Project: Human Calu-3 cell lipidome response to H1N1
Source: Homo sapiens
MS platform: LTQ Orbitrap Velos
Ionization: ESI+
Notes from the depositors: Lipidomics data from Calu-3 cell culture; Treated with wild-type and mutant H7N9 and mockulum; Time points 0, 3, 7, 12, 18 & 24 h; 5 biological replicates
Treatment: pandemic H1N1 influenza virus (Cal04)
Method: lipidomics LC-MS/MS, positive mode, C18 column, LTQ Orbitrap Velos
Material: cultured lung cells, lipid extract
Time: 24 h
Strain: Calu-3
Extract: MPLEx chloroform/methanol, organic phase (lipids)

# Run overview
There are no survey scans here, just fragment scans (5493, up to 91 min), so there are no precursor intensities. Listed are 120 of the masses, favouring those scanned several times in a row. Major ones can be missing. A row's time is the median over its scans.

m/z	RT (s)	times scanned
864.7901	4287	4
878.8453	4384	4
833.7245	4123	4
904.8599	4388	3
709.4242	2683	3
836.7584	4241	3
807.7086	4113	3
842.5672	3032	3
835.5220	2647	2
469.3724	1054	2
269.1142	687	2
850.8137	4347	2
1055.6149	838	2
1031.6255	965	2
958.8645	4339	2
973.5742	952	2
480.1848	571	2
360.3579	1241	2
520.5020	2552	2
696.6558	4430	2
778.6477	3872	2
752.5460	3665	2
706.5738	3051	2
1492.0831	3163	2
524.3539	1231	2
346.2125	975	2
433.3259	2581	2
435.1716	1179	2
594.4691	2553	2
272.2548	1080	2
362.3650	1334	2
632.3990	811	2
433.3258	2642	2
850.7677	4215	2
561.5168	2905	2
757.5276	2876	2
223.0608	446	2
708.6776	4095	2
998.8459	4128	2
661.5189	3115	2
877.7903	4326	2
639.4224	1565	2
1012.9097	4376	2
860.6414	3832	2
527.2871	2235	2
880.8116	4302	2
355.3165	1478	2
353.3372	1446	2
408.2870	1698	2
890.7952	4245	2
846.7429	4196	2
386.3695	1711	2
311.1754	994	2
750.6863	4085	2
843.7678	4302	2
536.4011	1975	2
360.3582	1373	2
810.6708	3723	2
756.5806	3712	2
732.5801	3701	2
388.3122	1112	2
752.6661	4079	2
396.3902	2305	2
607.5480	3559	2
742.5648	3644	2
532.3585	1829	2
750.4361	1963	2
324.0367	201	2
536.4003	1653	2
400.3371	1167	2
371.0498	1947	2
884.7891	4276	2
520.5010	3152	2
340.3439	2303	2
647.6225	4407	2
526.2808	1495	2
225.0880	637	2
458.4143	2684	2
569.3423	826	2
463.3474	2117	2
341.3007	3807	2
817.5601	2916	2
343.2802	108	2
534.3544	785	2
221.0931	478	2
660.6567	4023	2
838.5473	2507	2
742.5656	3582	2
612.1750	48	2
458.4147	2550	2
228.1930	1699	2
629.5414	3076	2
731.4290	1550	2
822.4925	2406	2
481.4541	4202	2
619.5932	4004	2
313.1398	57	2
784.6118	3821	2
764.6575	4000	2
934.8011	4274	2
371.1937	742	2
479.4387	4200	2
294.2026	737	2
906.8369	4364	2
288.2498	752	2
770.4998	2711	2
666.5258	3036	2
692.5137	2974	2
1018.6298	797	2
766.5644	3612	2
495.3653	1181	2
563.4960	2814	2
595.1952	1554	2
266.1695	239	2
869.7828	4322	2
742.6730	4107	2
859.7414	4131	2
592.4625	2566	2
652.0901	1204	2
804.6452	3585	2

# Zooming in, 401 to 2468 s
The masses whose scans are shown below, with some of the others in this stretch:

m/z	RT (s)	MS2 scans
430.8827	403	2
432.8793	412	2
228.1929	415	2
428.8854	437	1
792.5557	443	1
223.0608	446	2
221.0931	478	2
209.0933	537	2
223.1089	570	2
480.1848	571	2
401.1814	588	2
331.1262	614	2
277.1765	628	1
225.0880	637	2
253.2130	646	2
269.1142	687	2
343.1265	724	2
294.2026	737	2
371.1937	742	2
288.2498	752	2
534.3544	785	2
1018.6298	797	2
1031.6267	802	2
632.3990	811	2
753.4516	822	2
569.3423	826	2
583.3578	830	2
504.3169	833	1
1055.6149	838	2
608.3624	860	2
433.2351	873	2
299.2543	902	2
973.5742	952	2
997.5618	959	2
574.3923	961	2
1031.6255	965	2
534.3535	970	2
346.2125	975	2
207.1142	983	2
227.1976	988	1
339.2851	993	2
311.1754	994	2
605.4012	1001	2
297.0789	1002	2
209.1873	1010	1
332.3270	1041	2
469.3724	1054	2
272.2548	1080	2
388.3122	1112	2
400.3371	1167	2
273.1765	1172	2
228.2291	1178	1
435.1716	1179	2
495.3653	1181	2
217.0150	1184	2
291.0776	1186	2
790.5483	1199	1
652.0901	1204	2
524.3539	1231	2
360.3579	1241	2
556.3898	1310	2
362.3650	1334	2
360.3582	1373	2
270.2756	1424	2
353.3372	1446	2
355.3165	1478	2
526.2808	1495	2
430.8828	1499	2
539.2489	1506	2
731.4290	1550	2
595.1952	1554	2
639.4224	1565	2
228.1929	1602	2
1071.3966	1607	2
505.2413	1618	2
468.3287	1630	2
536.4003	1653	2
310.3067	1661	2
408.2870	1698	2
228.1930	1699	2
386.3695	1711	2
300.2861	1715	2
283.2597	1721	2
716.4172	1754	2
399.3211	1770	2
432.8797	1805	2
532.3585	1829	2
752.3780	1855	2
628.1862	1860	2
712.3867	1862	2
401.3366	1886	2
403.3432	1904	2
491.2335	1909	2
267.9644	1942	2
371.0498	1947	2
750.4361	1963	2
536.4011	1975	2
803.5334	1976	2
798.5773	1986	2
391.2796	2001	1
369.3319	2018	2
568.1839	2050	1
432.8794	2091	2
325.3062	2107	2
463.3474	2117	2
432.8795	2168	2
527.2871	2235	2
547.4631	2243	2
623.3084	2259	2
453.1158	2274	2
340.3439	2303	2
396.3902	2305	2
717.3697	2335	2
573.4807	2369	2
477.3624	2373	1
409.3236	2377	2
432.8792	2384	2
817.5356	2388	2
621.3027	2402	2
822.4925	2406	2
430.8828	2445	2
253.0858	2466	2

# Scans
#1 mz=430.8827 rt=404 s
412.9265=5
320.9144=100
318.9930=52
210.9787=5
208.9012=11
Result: Reads as inorganic or metal-containing ion. A better scan would help confirm this. Confidence 0.78.

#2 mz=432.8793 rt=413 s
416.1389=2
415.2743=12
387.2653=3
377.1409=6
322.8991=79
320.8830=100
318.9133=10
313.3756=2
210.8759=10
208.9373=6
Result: Reads as inorganic or metal-containing ion. Confidence 0.80.

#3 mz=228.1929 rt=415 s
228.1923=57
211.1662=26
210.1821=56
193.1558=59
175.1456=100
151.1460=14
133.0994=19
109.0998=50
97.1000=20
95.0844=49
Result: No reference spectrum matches. No formula scored well. Precursor loses NH3 to 211.1662, H2O to 210.1821, H2O + NH3 to 193.1558.

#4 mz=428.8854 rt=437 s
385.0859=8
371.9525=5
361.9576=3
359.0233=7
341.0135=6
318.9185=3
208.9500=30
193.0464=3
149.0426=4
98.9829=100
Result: Reads as inorganic or metal-containing ion. Confidence 0.80.

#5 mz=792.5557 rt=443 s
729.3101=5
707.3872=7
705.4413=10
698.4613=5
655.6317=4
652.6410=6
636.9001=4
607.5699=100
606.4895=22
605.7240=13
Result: Tentatively the lipid PE 40:6 (C45H78NO8P, [M+H]+). A better scan would help confirm this. Confidence 0.64.
Peaks: 606.4895 = C40H64NO3+; 607.5699 = C42H73NO+•

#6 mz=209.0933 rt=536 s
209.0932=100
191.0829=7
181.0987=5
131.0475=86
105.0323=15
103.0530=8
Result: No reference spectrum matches. Candidate ion formulas, none certain: C13H14NaO+, score 0.10. Precursor loses C6H6 to 131.0475.

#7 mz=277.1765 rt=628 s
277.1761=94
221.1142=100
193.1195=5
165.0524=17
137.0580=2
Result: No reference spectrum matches. No formula scored well. Precursor loses C4H8 to 221.1142.

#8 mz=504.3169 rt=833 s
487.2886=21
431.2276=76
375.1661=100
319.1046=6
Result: Formula only (level 4): ion C26H50NO4S2+; adduct uncertain.
Peaks: 319.1046 = C14H23O4S2+; 375.1661 = C18H31O4S2+; 431.2276 = C22H39O4S2+ loss of C4H11N; 487.2886 = C26H47O4S2+ loss of NH3

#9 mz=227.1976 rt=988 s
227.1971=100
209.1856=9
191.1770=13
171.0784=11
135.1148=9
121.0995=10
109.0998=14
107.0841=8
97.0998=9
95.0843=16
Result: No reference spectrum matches. No formula scored well. Precursor loses 2 H2O to 191.1770.

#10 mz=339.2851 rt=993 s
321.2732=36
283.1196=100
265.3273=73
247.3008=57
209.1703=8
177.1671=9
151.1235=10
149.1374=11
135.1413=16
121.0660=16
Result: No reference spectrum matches. No formula scored well. Precursor loses H2O to 321.2732. Low-mass fragments fit 151.1235 C9H15N2+.

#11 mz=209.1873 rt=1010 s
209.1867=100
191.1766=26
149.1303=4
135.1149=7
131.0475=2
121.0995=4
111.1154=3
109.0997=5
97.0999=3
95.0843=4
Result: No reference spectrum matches. Candidate ion formulas, none certain: C12H26NaO+, score 0.34. Precursor loses H2O to 191.1766.

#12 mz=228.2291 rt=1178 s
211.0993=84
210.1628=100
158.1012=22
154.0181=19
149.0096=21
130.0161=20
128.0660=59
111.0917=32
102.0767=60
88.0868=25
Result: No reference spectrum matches. No formula scored well.

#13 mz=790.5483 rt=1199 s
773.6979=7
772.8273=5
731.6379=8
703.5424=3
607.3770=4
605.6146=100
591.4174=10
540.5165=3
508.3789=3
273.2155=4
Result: Ion formula probably C42H79NO10P+. The selected precursor is its M+2 isotope peak.

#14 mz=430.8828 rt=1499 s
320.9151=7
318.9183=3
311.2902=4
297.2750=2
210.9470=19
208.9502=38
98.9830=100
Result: Reads as inorganic or metal-containing ion. Confidence 0.80.

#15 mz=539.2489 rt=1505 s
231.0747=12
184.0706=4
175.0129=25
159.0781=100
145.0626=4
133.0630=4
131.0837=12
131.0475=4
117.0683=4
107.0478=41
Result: [M+Na]+ of C29H35F3N2O3, probably Siponimod, CCc1cc(C(C)=NOCc2ccc(C3CCCCC3)c(C(F)(F)F)c2)ccc1CN1CC(C(=O)O)C1. Confidence 0.87. Likely class: Benzene and substituted derivatives. A better scan would help confirm this.
Possible structures for C29H35F3N2O3 [M+Na]+ (probability): Siponimod, CCc1cc(C(C)=NOCc2ccc(C3CCCCC3)c(C(F)(F)F)c2)ccc1CN1CC(C(=O)O)C1 (87%); not listed (13%)
Peaks: 133.0630 = C7H10NaO+; 159.0781 = C9H12NaO+

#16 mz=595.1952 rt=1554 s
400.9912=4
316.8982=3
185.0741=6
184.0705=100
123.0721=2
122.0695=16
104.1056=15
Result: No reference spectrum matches. No formula scored well.

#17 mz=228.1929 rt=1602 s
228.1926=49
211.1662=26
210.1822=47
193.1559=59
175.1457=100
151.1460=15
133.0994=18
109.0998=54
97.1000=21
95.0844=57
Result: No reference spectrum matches. No formula scored well. Precursor loses NH3 to 211.1662, H2O to 210.1822, H2O + NH3 to 193.1559.

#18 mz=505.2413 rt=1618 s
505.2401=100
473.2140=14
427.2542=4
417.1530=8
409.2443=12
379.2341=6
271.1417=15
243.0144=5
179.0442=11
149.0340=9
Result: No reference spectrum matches. No formula scored well. Precursor loses CH4O to 473.2140.

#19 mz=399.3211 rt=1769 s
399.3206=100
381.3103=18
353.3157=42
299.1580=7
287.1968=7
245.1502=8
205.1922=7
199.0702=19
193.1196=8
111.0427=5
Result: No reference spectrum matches. No formula scored well. Precursor loses H2O to 381.3103, CH2O2 to 353.3157.

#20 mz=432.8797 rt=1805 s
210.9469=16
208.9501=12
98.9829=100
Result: Reads as inorganic or metal-containing ion. Confidence 0.80.

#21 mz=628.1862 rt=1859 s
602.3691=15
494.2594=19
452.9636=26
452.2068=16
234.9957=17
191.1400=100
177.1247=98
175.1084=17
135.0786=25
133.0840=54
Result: Ion formula probably C27H34NO16+. A better scan would help confirm this.

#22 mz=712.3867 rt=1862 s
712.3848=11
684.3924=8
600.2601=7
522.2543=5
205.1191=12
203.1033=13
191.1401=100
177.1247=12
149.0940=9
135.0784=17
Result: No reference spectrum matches. Candidate ion formulas, none certain: C34H59NNaO13+, score 0.09.

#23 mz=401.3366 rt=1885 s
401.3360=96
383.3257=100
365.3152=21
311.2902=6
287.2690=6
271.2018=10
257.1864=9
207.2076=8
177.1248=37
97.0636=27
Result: Ion formula probably C22H45N2O4+. A better scan would help confirm this. Confidence 0.73.
Peaks: 257.1864 = C13H25N2O3+; 271.2018 = C14H27N2O3+; 287.2690 = C16H35N2O2+; 365.3152 = C22H41N2O2+ loss of 2 H2O; 383.3257 = C22H43N2O3+ loss of H2O; 401.3360 = C22H45N2O4+ precursor

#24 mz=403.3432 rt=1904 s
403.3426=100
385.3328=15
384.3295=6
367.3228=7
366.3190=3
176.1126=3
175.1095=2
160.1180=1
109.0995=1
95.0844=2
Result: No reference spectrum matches. No formula scored well. Precursor loses H2O to 385.3328, 2 H2O to 367.3228.

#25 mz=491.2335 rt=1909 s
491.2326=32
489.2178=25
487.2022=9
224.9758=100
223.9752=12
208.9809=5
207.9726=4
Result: Ion formula probably C32H31N2O3+. A better scan would help confirm this. Some main peaks are unassigned, so the spectrum may be mixed.

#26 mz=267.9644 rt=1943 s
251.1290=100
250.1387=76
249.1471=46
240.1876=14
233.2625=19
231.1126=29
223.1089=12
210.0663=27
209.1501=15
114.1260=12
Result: Reads as inorganic or metal-containing ion. A better scan would help confirm this. Confidence 0.78.

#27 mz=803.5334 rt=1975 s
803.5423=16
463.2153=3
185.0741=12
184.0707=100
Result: Ion formula probably C45H76N2O8P+. A better scan would help confirm this.

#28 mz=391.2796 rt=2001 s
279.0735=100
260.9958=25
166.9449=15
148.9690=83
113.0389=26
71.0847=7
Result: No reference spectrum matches. No formula scored well. Low-mass fragments fit 113.0389 C9H5+, 71.0847 C5H11+.

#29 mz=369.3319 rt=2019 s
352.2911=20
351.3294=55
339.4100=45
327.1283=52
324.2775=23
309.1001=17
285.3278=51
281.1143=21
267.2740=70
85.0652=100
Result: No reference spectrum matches. No formula scored well. Low-mass fragments fit 85.0652 C5H9O+.

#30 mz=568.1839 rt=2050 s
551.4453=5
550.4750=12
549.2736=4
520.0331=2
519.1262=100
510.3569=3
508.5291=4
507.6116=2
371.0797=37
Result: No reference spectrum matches. Candidate ion formulas, none certain: C29H30NO11+, score 0.09.

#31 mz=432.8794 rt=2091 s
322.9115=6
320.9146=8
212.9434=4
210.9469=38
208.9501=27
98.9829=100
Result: Reads as inorganic or metal-containing ion. Confidence 0.80.

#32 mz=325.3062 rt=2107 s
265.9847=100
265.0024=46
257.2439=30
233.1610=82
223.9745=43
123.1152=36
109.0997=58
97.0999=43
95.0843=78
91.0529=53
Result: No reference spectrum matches. No formula scored well. Precursor loses C5H8 to 257.2439.

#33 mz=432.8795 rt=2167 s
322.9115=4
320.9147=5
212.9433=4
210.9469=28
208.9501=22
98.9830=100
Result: Reads as inorganic or metal-containing ion. Confidence 0.80.

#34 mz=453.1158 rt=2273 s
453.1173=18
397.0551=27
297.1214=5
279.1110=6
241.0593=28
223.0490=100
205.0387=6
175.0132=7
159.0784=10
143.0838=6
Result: Ion formula probably C22H22NaO9+. A better scan would help confirm this. Some main peaks are unassigned, so the spectrum may be mixed.

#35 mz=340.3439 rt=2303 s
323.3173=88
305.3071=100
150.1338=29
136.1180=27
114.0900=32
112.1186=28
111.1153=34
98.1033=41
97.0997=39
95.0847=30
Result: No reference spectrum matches. No formula scored well. Precursor loses NH3 to 323.3173, H2O + NH3 to 305.3071. Low-mass fragments fit 95.0847 C7H11+.

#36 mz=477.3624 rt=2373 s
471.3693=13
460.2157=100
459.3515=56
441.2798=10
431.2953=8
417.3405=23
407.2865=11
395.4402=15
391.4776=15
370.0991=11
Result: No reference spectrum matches. No formula scored well. Precursor loses H2O to 459.3515, C2H4O2 to 417.3405.

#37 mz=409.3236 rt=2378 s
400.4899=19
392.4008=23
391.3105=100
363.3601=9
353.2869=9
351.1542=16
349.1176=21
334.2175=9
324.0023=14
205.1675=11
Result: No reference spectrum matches. Candidate ion formulas, none certain: C27H41N2O+, score 0.15.

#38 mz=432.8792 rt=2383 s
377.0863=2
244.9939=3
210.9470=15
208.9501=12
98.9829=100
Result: Reads as inorganic or metal-containing ion. Confidence 0.80.

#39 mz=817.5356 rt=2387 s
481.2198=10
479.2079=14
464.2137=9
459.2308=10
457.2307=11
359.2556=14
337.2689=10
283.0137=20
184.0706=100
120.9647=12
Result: Ion formula probably C42H78N2O11P+. A better scan would help confirm this.

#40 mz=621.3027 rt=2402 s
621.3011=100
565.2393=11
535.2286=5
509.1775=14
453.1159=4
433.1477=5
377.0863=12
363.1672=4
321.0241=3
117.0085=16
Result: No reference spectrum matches. Candidate ion formulas, none certain: C31H45N2O11+, score 0.10. Precursor loses C4H8 to 565.2393.

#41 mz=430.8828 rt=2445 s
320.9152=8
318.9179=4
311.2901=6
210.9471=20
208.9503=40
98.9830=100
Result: Reads as inorganic or metal-containing ion. Confidence 0.80.

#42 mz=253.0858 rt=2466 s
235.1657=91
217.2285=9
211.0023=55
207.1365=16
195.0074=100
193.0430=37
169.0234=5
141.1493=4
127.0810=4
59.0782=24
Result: Ion formula probably C16H13O3+. Some main peaks are unassigned, so the spectrum may be mixed.

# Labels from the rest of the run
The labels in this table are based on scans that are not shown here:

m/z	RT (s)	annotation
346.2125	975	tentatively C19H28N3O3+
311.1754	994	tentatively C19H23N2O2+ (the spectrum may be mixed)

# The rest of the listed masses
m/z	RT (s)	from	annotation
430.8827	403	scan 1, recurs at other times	probably an inorganic or metal-containing ion (perhaps background, or a peak's tail)
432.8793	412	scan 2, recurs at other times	probably an inorganic or metal-containing ion (perhaps background, or a peak's tail)
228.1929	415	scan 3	unlabelled
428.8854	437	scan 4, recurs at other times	probably an inorganic or metal-containing ion (perhaps background, or a peak's tail)
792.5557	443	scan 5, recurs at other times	tentatively PE 40:6, C45H78NO8P [M+H]+ (perhaps background, or a peak's tail)
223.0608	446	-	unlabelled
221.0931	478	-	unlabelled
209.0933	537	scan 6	unlabelled
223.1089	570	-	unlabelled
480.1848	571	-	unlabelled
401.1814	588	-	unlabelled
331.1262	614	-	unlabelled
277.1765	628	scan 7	unlabelled
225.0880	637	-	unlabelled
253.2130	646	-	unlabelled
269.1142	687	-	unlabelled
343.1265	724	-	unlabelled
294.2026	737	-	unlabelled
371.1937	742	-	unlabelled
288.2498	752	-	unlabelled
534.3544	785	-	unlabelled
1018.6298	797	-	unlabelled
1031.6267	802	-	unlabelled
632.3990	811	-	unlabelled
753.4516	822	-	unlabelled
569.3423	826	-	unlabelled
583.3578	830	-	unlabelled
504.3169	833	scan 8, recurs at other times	C26H50NO4S2+ (perhaps background, or a peak's tail)
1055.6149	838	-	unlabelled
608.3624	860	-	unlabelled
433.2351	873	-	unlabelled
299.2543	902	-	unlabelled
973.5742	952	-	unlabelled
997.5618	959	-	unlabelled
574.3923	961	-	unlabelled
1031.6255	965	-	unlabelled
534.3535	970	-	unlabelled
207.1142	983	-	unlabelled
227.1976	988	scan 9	unlabelled
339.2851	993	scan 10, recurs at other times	unlabelled (perhaps background, or a peak's tail)
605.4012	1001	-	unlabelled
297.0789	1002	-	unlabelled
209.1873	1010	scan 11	unlabelled
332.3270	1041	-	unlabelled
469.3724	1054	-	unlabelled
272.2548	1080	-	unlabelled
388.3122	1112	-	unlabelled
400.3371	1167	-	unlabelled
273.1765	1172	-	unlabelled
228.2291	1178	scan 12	unlabelled
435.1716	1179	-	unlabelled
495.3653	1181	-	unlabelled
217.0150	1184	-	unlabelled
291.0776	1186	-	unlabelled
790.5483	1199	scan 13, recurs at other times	perhaps an isotope peak of C42H79NO10P+ (perhaps background, or a peak's tail)
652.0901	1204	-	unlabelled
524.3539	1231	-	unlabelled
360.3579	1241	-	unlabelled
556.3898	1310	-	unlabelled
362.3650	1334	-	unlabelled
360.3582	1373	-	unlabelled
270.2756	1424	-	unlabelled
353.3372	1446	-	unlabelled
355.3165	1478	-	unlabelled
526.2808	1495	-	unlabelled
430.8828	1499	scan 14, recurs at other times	probably an inorganic or metal-containing ion (perhaps background, or a peak's tail)
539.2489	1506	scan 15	likely Siponimod, C29H35F3N2O3 [M+Na]+
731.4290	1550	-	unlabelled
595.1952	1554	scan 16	unlabelled
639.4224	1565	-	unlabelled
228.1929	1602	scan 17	unlabelled
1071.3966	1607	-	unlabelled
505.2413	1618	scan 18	unlabelled
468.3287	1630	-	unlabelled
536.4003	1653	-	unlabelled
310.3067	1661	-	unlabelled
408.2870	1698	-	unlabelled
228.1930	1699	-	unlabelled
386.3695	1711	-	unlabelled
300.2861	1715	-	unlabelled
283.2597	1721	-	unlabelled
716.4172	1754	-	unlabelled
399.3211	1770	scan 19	unlabelled
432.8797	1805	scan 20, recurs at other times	probably an inorganic or metal-containing ion (perhaps background, or a peak's tail)
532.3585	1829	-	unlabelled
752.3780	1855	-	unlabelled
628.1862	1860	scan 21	tentatively C27H34NO16+
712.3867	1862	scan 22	unlabelled
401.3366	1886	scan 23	tentatively C22H45N2O4+
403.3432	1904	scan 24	unlabelled
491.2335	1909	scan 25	tentatively C32H31N2O3+ (the spectrum may be mixed)
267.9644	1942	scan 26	probably an inorganic or metal-containing ion
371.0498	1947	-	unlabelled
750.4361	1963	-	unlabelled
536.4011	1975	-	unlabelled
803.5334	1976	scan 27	tentatively C45H76N2O8P+
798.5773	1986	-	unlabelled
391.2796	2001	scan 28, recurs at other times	unlabelled (perhaps background, or a peak's tail)
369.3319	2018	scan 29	unlabelled
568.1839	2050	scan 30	unlabelled
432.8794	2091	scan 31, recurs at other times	probably an inorganic or metal-containing ion (perhaps background, or a peak's tail)
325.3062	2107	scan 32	unlabelled
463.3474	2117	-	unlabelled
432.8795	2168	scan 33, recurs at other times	probably an inorganic or metal-containing ion (perhaps background, or a peak's tail)
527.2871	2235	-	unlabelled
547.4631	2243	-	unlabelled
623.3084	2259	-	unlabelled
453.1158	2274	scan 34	tentatively C22H22NaO9+ (the spectrum may be mixed)
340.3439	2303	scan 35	unlabelled
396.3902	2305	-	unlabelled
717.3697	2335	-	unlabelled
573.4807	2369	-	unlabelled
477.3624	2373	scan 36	unlabelled
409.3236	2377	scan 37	unlabelled
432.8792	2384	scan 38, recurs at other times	probably an inorganic or metal-containing ion (perhaps background, or a peak's tail)
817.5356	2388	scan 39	tentatively C42H78N2O11P+
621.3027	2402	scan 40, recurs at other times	unlabelled (perhaps background, or a peak's tail)
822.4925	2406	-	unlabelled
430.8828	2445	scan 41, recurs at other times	probably an inorganic or metal-containing ion (perhaps background, or a peak's tail)
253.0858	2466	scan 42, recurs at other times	tentatively C16H13O3+ (the spectrum may be mixed) (perhaps background, or a peak's tail)